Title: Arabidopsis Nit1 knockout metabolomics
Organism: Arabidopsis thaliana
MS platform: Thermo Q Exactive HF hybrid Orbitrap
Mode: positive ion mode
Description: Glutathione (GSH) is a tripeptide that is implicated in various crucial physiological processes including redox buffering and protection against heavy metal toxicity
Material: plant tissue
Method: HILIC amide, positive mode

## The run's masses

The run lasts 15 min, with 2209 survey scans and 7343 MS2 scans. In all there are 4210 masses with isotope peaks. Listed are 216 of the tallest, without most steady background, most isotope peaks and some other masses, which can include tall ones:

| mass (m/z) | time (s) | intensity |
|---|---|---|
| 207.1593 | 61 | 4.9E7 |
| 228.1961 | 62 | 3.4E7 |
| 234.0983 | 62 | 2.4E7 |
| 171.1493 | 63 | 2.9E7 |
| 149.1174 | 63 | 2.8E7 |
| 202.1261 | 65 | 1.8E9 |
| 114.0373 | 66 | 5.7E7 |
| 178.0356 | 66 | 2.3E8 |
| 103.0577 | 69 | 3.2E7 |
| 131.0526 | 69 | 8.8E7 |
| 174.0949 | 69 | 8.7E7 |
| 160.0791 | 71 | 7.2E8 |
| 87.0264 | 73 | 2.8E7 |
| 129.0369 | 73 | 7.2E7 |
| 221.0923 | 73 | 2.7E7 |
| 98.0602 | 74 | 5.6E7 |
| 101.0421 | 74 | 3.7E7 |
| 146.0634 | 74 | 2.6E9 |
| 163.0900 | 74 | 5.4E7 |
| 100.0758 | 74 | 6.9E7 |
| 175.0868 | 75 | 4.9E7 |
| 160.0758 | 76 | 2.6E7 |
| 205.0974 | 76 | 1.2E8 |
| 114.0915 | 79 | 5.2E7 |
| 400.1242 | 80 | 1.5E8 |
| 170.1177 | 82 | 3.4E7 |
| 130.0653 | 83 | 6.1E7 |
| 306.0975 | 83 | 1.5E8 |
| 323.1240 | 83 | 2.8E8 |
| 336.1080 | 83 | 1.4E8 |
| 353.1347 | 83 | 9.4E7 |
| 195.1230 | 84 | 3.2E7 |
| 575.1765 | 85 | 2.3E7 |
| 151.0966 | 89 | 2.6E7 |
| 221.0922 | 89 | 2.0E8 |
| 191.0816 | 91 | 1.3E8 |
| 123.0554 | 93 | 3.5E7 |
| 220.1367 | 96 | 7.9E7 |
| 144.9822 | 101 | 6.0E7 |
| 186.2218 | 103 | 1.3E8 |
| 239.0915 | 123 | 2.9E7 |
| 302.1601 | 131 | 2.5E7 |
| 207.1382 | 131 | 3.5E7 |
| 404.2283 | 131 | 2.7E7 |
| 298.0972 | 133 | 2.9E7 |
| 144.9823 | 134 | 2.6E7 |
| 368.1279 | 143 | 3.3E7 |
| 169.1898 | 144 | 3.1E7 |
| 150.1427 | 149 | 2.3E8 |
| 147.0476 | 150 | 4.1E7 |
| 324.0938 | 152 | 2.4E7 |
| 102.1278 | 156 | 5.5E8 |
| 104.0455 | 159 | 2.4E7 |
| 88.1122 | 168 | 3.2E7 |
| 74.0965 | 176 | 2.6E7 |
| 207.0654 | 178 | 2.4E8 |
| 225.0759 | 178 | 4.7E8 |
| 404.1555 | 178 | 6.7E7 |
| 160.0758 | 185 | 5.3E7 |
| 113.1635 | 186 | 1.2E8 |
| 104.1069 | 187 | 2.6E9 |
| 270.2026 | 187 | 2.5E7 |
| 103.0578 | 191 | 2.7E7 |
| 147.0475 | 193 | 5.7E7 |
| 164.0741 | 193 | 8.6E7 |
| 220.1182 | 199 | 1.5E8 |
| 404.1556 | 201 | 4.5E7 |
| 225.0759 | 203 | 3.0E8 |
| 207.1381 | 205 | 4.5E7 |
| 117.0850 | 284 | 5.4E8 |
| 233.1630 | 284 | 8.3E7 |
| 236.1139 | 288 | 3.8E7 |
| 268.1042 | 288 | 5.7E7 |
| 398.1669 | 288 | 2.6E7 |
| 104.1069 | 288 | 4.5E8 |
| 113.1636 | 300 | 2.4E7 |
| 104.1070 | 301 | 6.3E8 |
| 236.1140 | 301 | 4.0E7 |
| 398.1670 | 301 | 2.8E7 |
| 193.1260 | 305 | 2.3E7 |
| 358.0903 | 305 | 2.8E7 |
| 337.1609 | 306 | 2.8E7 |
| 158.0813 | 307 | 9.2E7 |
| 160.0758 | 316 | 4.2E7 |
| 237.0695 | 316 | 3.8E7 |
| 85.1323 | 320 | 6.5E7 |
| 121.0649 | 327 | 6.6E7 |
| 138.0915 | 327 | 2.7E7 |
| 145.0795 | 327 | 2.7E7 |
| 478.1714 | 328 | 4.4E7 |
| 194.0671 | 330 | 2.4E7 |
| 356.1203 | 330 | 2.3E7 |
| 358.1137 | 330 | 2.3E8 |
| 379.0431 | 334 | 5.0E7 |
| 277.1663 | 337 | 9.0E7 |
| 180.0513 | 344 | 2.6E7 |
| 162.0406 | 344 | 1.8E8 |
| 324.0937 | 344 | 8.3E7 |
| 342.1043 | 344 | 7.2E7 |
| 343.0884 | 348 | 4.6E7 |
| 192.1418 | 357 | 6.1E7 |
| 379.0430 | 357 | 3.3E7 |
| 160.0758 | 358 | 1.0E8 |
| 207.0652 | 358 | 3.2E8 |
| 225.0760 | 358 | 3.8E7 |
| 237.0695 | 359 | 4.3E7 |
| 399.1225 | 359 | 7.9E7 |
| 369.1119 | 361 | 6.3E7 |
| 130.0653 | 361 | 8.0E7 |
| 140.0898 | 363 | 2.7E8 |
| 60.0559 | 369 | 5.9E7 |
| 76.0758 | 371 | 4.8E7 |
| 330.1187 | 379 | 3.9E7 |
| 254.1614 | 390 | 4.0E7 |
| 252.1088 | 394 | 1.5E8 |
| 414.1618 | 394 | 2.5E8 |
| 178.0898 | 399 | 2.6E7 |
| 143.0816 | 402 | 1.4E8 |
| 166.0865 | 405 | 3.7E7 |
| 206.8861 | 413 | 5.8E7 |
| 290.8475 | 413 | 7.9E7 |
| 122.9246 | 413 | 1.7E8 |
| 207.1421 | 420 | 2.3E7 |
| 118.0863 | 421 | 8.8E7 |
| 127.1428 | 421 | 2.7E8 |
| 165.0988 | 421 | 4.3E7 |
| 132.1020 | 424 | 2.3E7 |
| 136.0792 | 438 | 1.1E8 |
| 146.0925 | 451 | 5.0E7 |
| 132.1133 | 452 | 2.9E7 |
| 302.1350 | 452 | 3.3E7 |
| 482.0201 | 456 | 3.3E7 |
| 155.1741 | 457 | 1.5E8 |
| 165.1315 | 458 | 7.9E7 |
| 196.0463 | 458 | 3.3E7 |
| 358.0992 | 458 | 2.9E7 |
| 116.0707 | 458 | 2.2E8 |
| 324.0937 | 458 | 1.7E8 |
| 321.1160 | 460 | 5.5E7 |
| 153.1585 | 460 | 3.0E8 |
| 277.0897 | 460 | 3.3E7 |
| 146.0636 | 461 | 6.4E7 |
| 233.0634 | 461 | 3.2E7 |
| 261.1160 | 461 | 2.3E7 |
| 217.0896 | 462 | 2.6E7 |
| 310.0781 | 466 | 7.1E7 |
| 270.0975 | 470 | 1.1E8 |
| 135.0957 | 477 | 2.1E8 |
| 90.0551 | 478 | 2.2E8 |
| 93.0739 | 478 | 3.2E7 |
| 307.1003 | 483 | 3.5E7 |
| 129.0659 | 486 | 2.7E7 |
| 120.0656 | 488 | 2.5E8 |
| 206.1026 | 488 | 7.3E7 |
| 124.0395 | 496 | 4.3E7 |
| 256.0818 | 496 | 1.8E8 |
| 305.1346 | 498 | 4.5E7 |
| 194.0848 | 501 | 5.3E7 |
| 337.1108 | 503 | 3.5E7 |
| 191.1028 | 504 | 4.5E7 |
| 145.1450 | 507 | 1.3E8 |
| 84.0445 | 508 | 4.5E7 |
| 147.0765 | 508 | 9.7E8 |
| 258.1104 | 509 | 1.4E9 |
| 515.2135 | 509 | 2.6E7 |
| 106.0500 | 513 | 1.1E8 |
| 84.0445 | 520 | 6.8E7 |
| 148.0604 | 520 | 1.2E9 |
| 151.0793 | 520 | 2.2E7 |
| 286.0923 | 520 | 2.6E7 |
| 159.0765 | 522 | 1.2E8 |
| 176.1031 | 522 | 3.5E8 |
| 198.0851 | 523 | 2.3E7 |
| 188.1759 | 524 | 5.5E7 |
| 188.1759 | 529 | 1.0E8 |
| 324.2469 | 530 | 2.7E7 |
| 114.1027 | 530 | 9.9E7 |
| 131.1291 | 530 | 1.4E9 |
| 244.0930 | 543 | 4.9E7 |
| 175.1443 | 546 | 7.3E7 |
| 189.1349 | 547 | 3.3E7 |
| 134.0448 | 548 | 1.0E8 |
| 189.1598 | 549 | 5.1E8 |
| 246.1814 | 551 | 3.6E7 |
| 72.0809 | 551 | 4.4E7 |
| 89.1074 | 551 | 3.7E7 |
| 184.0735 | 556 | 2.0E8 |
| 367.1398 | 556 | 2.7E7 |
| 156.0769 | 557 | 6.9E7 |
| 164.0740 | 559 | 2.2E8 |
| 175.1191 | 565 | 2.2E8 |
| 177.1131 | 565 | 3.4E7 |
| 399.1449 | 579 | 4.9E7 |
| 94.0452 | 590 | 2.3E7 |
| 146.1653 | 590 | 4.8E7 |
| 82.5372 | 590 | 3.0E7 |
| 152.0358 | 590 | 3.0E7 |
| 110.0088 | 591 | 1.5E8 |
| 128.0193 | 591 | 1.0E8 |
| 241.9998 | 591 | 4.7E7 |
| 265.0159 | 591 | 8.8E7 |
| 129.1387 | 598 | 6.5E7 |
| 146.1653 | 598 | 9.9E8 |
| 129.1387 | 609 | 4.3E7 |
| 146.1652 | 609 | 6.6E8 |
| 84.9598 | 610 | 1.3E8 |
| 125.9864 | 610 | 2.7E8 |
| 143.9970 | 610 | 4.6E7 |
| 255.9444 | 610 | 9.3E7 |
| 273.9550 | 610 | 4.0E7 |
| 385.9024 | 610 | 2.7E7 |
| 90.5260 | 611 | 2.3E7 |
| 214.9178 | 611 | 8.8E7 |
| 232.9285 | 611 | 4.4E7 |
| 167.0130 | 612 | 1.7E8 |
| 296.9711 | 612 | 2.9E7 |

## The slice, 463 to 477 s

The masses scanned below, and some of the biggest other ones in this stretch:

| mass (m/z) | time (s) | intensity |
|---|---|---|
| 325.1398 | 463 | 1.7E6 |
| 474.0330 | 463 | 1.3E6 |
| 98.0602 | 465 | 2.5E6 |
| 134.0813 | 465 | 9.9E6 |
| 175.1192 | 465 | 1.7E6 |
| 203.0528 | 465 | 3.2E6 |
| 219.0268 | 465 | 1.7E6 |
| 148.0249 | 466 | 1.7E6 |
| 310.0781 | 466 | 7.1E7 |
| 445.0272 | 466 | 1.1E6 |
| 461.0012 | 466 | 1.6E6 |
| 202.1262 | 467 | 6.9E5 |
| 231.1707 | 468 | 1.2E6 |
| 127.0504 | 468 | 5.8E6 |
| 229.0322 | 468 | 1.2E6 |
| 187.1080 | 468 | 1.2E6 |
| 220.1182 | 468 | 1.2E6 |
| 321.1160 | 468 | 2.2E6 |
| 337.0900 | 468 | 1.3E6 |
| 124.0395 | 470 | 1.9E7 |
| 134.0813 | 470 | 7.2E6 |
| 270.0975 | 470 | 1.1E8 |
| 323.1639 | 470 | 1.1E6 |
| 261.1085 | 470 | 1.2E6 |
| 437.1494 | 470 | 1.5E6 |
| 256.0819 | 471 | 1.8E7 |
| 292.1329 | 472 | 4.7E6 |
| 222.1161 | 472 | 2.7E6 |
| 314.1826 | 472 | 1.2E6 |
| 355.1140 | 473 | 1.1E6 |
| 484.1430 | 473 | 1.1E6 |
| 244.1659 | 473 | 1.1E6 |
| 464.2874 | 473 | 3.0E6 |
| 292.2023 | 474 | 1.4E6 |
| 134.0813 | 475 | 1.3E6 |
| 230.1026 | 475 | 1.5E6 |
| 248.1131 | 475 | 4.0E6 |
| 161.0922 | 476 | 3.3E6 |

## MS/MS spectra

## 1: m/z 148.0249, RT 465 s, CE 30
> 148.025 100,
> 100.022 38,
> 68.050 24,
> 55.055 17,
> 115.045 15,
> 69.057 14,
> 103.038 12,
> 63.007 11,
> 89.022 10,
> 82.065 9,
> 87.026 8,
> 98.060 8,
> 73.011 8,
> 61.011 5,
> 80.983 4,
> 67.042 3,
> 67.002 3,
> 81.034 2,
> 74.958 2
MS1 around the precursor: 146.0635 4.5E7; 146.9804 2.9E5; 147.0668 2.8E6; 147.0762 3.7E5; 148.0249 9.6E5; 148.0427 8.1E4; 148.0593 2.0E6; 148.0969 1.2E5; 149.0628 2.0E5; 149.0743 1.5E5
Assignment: Best ion formula, uncertain: C5H10NS2+. The call may need more than this one scan. Estimated probability 0.84. The spectrum may be mixed.
Peak formulas, by exact mass: 148.025 C5H10NS2+ (precursor); 100.022 C4H6NS+ loss of CH4S; 87.026 C4H7S+ loss of CH3NS; 82.065 C5H8N+ loss of H2S2; 80.983 CH5S2+ loss of C4H5N; 73.011 C3H5S+ loss of C2H5NS; 68.050 C4H6N+ loss of CH4S2; 61.011 C2H5S+ loss of C3H5NS; 55.055 C4H7+ loss of CH3NS2

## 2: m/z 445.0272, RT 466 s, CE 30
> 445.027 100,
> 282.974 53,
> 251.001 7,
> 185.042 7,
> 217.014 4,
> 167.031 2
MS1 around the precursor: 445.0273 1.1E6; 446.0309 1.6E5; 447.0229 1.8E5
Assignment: Precursor loses C6H10O5 to 282.974.

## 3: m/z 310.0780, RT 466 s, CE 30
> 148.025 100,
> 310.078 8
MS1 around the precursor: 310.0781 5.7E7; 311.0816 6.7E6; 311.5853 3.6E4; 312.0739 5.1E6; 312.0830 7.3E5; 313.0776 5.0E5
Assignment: Best ion formula, uncertain: C11H20NO5S2+. Estimated probability 0.51.
Peak formulas, by exact mass: 310.078 C11H20NO5S2+ (precursor); 148.025 C5H10NS2+ loss of C6H10O5
Structure candidates for C11H19NO5S2 [M+H]+, most likely first: CSC=CCC(=N)SC1OC(CO)C(O)C(O)C1O (in silico) 12%; none of these 88%

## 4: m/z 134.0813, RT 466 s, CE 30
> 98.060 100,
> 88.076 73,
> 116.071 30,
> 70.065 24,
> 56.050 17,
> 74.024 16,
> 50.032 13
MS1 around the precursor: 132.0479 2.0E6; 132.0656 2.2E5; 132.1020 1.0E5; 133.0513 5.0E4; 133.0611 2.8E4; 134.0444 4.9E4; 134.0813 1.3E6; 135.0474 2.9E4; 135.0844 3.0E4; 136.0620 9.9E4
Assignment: Likely formula C5H11NO3 ([M+H]+, ion C5H12NO3+). Estimated probability 0.99.
Peak formulas, by exact mass: 116.071 C5H10NO2+ loss of H2O; 98.060 C5H8NO+ loss of 2 H2O; 88.076 C4H10NO+ loss of CH2O2; 74.024 C2H4NO2+ loss of C3H8O; 70.065 C4H8N+ loss of CH2O2 + H2O; 56.050 C3H6N+ loss of C2H6O3
Structure candidates for C5H11NO3 [M+H]+, most likely first: 2-amino-4-hydroxypentanoic acid, CC(O)CC(N)C(=O)O 48%; CCC(O)C(N)C(=O)O 5%; none of these 47%

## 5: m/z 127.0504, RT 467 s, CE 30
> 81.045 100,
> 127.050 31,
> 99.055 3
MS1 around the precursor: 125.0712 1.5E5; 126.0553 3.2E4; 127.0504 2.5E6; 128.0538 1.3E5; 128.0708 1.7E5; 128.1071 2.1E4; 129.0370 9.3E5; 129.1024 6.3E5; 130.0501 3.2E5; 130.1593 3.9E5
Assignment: [M+H]+ of C5H6N2O2, probably 4-imidazoleacetic acid, O=C(O)Cc1cnc[nH]1. Estimated probability 0.79. Likely class: Azoles.
Peak formulas, by exact mass: 127.050 C5H7N2O2+ (precursor); 81.045 C4H5N2+ loss of CH2O2
Structure candidates for C5H6N2O2 [M+H]+, most likely first: 4-imidazoleacetic acid, O=C(O)Cc1cnc[nH]1 79%; none of these 21%

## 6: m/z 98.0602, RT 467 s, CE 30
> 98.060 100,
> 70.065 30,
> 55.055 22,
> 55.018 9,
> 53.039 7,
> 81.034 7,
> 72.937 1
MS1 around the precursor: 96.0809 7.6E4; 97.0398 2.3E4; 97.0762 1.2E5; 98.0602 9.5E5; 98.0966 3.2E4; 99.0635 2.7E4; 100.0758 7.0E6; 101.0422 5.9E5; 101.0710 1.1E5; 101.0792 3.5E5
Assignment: Appears at about the same time as scan 4, which has this ion among its fragments, so it may be a piece formed before the scan. From this scan alone: Composition C5H8NO+; not identified further. Possibly formed in the source. Estimated probability 1.00.
Peak formulas, by exact mass: 98.060 C5H8NO+ (precursor); 81.034 C5H5O+ loss of NH3; 70.065 C4H8N+ loss of CO; 55.055 C4H7+ loss of HNCO; 55.018 C3H3O+ loss of C2H5N; 53.039 C4H5+ loss of CH3NO

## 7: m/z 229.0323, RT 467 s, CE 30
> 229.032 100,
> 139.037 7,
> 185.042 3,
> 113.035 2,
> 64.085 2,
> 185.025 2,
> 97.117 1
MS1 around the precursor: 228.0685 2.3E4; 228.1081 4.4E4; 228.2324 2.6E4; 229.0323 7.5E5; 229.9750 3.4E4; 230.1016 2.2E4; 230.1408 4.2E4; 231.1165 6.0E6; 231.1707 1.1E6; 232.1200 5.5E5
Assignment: Likely formula C7H10O7 ([M+Na]+, ion C7H10NaO7+). Estimated probability 0.89.
Peak formulas, by exact mass: 229.032 C7H10NaO7+ (precursor); 185.042 C6H10NaO5+ loss of CO2; 139.037 C5H8NaO3+ loss of C2H2O4

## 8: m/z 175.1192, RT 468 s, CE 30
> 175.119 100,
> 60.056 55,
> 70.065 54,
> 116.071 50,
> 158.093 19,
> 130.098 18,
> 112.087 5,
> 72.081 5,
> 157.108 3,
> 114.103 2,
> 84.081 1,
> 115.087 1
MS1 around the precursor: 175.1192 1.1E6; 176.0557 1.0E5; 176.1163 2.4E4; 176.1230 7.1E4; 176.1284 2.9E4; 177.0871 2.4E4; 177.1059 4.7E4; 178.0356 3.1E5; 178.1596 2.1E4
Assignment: Neutral formula C6H14N4O2 ([M+H]+); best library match Arginine, SMILES NC(N)=NCCCC(N)C(=O)O. (Organic acids and derivatives / Carboxylic acids and derivatives).
Peak formulas, by exact mass: 175.119 C6H15N4O2+ (precursor); 158.093 C6H12N3O2+ loss of NH3; 157.108 C6H13N4O+ loss of H2O; 130.098 C5H12N3O+ loss of CH3NO; 116.071 C5H10NO2+ loss of CH5N3; 115.087 C5H11N2O+ loss of CH4N2O; 114.103 C5H12N3+ loss of CH3NO2; 112.087 C5H10N3+ loss of CH5NO2; 72.081 C4H10N+ loss of C2H5N3O2; 70.065 C4H8N+ loss of C2H7N3O2

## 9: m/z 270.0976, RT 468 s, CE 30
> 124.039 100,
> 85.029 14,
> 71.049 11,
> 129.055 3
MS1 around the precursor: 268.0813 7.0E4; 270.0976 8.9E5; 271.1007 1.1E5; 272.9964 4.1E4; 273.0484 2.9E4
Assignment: Composition C12H16NO6+; not identified further. Estimated probability 0.99.
Peak formulas, by exact mass: 124.039 C6H6NO2+ loss of C6H10O4; 85.029 C4H5O2+ loss of C8H11NO4; 71.049 C4H7O+ loss of C8H9NO5
Structure candidates for C12H15NO6 [M+H]+, most likely first: CC1OC([n+]2cccc(C(=O)[O-])c2)C(O)C(O)C1O (in silico) 14%; CC1OC(OC(=O)c2cccnc2)C(O)C(O)C1O 7%; none of these 79%

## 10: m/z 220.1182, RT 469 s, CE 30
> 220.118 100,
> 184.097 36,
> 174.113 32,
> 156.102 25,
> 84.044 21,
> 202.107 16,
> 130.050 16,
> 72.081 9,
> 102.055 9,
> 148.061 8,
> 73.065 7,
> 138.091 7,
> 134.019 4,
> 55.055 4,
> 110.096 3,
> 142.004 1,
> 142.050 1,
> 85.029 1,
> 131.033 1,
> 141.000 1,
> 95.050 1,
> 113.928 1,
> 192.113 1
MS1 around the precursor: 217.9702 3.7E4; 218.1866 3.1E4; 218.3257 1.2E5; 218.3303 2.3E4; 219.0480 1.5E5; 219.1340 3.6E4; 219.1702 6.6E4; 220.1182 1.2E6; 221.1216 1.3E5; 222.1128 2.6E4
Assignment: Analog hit: a known compound | CC(CO)NC(CCC(=O)O)C(=O)O | [M+H]+ | delta +14.0157 | +CH2. Ion C9H18NO5+, neutral C9H17NO5. Suggests one more CH2 (methylated form or homolog). The formula is firmer than the structure.
Peak formulas, by exact mass: 220.118 C9H18NO5+ (precursor); 202.107 C9H16NO4+ loss of H2O; 184.097 C9H14NO3+ loss of 2 H2O; 174.113 C8H16NO3+ loss of CH2O2; 156.102 C8H14NO2+ loss of CH2O2 + H2O; 148.061 C5H10NO4+ loss of C4H8O; 138.091 C8H12NO+; 130.050 C5H8NO3+ loss of C4H10O2; 110.096 C7H12N+ loss of C2H6O5; 102.055 C4H8NO2+ loss of C5H10O3; 84.044 C4H6NO+ loss of C5H12O4; 72.081 C4H10N+ loss of C5H8O5

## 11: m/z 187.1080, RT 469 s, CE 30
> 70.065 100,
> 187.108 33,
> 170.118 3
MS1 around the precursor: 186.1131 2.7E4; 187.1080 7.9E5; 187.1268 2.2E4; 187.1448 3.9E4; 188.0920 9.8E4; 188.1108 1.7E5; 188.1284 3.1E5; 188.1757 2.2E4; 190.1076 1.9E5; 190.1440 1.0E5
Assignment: Likely formula C8H14N2O3 ([M+H]+, ion C8H15N2O3+). Estimated probability 0.87. Likely class: Carboxylic acids and derivatives.
Peak formulas, by exact mass: 187.108 C8H15N2O3+ (precursor); 70.065 C4H8N+ loss of C4H7NO3
Structure candidates for C8H14N2O3 [M+H]+, most likely first: H-pro-ala-oh, CC(NC(=O)C1CCCN1)C(=O)O 39%; none of these 61%

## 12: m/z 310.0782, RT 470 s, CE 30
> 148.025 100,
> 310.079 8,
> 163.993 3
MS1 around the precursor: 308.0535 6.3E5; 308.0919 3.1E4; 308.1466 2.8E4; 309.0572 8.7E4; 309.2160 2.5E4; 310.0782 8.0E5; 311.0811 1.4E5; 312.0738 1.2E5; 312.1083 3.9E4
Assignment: Best ion formula, uncertain: C11H20NO5S2+. Estimated probability 0.51.
Peak formulas, by exact mass: 310.079 C11H20NO5S2+ (precursor); 148.025 C5H10NS2+ loss of C6H10O5
Structure candidates for C11H19NO5S2 [M+H]+, most likely first: CSC=CCC(=N)SC1OC(CO)C(O)C(O)C1O (in silico) 12%; none of these 88%

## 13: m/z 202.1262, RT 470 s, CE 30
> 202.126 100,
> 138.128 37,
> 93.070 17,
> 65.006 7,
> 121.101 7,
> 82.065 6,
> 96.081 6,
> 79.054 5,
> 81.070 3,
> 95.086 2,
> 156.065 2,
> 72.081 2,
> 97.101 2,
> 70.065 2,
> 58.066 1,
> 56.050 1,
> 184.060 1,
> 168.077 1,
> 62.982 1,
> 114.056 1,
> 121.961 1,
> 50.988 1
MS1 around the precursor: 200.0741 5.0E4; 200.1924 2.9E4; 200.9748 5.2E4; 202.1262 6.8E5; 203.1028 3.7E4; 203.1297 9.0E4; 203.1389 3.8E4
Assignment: 9-methanesulfinylnonanenitrile, C10H19NOS, [M+H]+, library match (level 2). SMILES C(#N)CCCCCCCCS(C)=O.
Peak formulas, by exact mass: 202.126 C10H20NOS+ (precursor); 138.128 C9H16N+ loss of CH4OS; 121.101 C9H13+; 96.081 C6H10N+ loss of C4H10OS; 95.086 C7H11+ loss of C3H9NOS; 93.070 C7H9+; 82.065 C5H8N+ loss of C5H12OS; 81.070 C6H9+ loss of C4H11NOS; 79.054 C6H7+

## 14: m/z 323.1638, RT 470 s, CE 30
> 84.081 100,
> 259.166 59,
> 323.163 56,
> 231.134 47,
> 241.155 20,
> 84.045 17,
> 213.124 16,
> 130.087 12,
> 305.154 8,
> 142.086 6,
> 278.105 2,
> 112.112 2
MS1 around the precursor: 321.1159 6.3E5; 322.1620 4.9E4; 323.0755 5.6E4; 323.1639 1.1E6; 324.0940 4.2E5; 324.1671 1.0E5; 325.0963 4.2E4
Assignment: Best ion formula, uncertain: C13H27N2O5S+. Estimated probability 0.81. Likely class: Carboxylic acids and derivatives.
Peak formulas, by exact mass: 323.163 C13H27N2O5S+ (precursor); 305.154 C13H25N2O4S+ loss of H2O; 259.166 C12H23N2O4+ loss of CH4OS; 241.155 C12H21N2O3+; 231.134 C10H19N2O4+ loss of C3H8OS; 213.124 C10H17N2O3+; 142.086 C7H12NO2+ loss of C6H15NO3S; 130.087 C6H12NO2+ loss of C7H15NO3S; 84.081 C5H10N+; 84.045 C4H6NO+

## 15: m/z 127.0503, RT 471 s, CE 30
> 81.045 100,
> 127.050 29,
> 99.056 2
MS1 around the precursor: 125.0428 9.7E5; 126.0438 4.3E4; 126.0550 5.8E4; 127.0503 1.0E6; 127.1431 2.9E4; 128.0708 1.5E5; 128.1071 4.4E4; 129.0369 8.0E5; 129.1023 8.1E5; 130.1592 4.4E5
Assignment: Likely formula C5H6N2O2 ([M+H]+, ion C5H7N2O2+). Estimated probability 0.95.
Peak formulas, by exact mass: 127.050 C5H7N2O2+ (precursor); 81.045 C4H5N2+ loss of CH2O2
Structure candidates for C5H6N2O2 [M+H]+, most likely first: 4-imidazoleacetic acid, O=C(O)Cc1cnc[nH]1 41%; 1-Imidazoleacetic acid, O=C(O)Cn1ccnc1 5%; 2-(1H-imidazol-2-yl)acetic acid, O=C(O)Cc1ncc[nH]1 4%; none of these 50%

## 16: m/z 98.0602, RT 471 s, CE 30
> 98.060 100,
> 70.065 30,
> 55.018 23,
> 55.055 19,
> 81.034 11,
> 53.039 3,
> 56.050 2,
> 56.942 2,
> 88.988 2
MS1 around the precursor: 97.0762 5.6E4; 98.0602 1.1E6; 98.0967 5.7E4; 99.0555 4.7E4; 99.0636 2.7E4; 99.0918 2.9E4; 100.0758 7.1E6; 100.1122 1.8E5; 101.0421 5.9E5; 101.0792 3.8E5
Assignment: Appears at about the same time as scan 4, which has this ion among its fragments, so it may be a piece formed before the scan. Going by this scan only: Composition C5H8NO+; not identified further. Estimated probability 1.00.
Peak formulas, by exact mass: 98.060 C5H8NO+ (precursor); 81.034 C5H5O+ loss of NH3; 70.065 C4H8N+ loss of CO; 56.050 C3H6N+ loss of C2H2O; 55.055 C4H7+ loss of HNCO; 55.018 C3H3O+ loss of C2H5N; 53.039 C4H5+ loss of CH3NO

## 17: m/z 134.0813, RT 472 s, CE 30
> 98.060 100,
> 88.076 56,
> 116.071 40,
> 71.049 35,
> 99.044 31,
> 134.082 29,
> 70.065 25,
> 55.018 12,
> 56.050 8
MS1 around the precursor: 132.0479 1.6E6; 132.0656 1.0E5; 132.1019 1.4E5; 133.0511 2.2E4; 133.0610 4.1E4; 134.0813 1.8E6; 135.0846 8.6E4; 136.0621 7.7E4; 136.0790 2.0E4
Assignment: Likely formula C5H11NO3 ([M+H]+, ion C5H12NO3+). Estimated probability 0.98. Likely class: Carboxylic acids and derivatives.
Peak formulas, by exact mass: 134.082 C5H12NO3+ (precursor); 116.071 C5H10NO2+ loss of H2O; 99.044 C5H7O2+ loss of H2O + NH3; 98.060 C5H8NO+ loss of 2 H2O; 88.076 C4H10NO+ loss of CH2O2; 71.049 C4H7O+ loss of CH5NO2; 70.065 C4H8N+ loss of CH2O2 + H2O; 56.050 C3H6N+ loss of C2H6O3; 55.018 C3H3O+
Structure candidates for C5H11NO3 [M+H]+, most likely first: 5-amino-4-hydroxypentanoic acid, NCC(O)CCC(=O)O 9%; 4-amino-5-hydroxypentanoic acid, NC(CO)CCC(=O)O 5%; none of these 86%

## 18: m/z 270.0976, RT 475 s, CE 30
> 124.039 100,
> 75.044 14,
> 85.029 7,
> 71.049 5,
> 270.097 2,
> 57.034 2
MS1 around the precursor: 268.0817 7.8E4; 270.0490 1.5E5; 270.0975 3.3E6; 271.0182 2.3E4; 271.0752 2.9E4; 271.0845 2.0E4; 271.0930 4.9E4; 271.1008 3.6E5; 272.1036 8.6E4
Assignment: Composition C12H16NO6+; not identified further. Estimated probability 0.99.
Peak formulas, by exact mass: 270.097 C12H16NO6+ (precursor); 124.039 C6H6NO2+ loss of C6H10O4; 85.029 C4H5O2+ loss of C8H11NO4; 75.044 C3H7O2+ loss of C9H9NO4; 71.049 C4H7O+ loss of C8H9NO5
Structure candidates for C12H15NO6 [M+H]+, most likely first: CC1OC([n+]2cccc(C(=O)[O-])c2)C(O)C(O)C1O (in silico) 14%; CC1OC(OC(=O)c2cccnc2)C(O)C(O)C1O 7%; none of these 79%

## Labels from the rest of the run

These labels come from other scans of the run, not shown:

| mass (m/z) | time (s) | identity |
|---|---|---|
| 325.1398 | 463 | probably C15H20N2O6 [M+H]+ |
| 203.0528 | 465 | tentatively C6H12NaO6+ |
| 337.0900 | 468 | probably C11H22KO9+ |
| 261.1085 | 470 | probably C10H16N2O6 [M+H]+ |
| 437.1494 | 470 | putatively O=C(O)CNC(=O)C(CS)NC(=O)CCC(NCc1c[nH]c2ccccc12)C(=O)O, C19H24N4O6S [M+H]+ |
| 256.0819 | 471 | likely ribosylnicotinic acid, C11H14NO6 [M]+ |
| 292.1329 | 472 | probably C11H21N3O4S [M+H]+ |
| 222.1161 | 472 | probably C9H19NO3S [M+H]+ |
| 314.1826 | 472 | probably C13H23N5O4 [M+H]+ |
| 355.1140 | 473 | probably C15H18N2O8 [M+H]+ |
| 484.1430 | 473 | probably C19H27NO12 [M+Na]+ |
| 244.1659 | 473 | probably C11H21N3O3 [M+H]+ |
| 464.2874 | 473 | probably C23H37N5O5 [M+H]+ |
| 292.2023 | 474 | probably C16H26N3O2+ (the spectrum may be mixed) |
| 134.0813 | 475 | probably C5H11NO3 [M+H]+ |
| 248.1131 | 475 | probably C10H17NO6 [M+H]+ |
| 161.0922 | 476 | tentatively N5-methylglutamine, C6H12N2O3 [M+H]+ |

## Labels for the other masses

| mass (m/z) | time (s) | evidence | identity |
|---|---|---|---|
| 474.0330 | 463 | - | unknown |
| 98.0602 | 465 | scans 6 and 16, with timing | C5H8NO+, probably an in-source fragment of the molecule that gives 134.0813 (C5H11NO3) |
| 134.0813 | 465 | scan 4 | probably C5H11NO3 [M+H]+ |
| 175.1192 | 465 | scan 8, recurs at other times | putatively Arginine, C6H14N4O2 [M+H]+ (perhaps background, or a peak's tail) |
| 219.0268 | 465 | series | probably a PEG-type polymer or detergent, one of a series with steps of C2H4O |
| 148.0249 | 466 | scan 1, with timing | C5H10NS2+, probably an in-source fragment of the molecule that gives 310.0781 (tentatively C11H20NO5S2+) |
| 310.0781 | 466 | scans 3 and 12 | tentatively C11H20NO5S2+ |
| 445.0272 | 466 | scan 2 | unknown |
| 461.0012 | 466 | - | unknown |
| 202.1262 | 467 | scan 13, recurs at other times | putatively 9-methanesulfinylnonanenitrile, C10H19NOS [M+H]+ (perhaps background, or a peak's tail) |
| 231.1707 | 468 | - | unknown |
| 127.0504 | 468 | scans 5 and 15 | likely 4-imidazoleacetic acid, C5H6N2O2 [M+H]+ |
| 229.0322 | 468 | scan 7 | probably C7H10O7 [M+Na]+ |
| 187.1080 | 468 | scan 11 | probably C8H14N2O3 [M+H]+ |
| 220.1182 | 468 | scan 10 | probably C9H17NO5 [M+H]+ |
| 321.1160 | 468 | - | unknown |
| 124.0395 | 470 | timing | probably an in-source fragment of the molecule that gives 270.0975 (C12H16NO6+) |
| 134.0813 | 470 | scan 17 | probably C5H11NO3 [M+H]+ |
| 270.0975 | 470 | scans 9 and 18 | C12H16NO6+ |
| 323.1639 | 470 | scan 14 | tentatively C13H27N2O5S+ |
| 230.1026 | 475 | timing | probably [M+H-H2O]+ of the molecule that gives 248.1131 (C10H17NO6) |

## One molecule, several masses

- At 465 s, 2 masses probably come from one molecule, C5H11NO3: 134.0813 [M+H]+ and 98.0602 fragment.
- At 475 s, 2 masses probably come from one molecule, C10H17NO6: 248.1131 [M+H]+ and 230.1026 [M+H-H2O]+.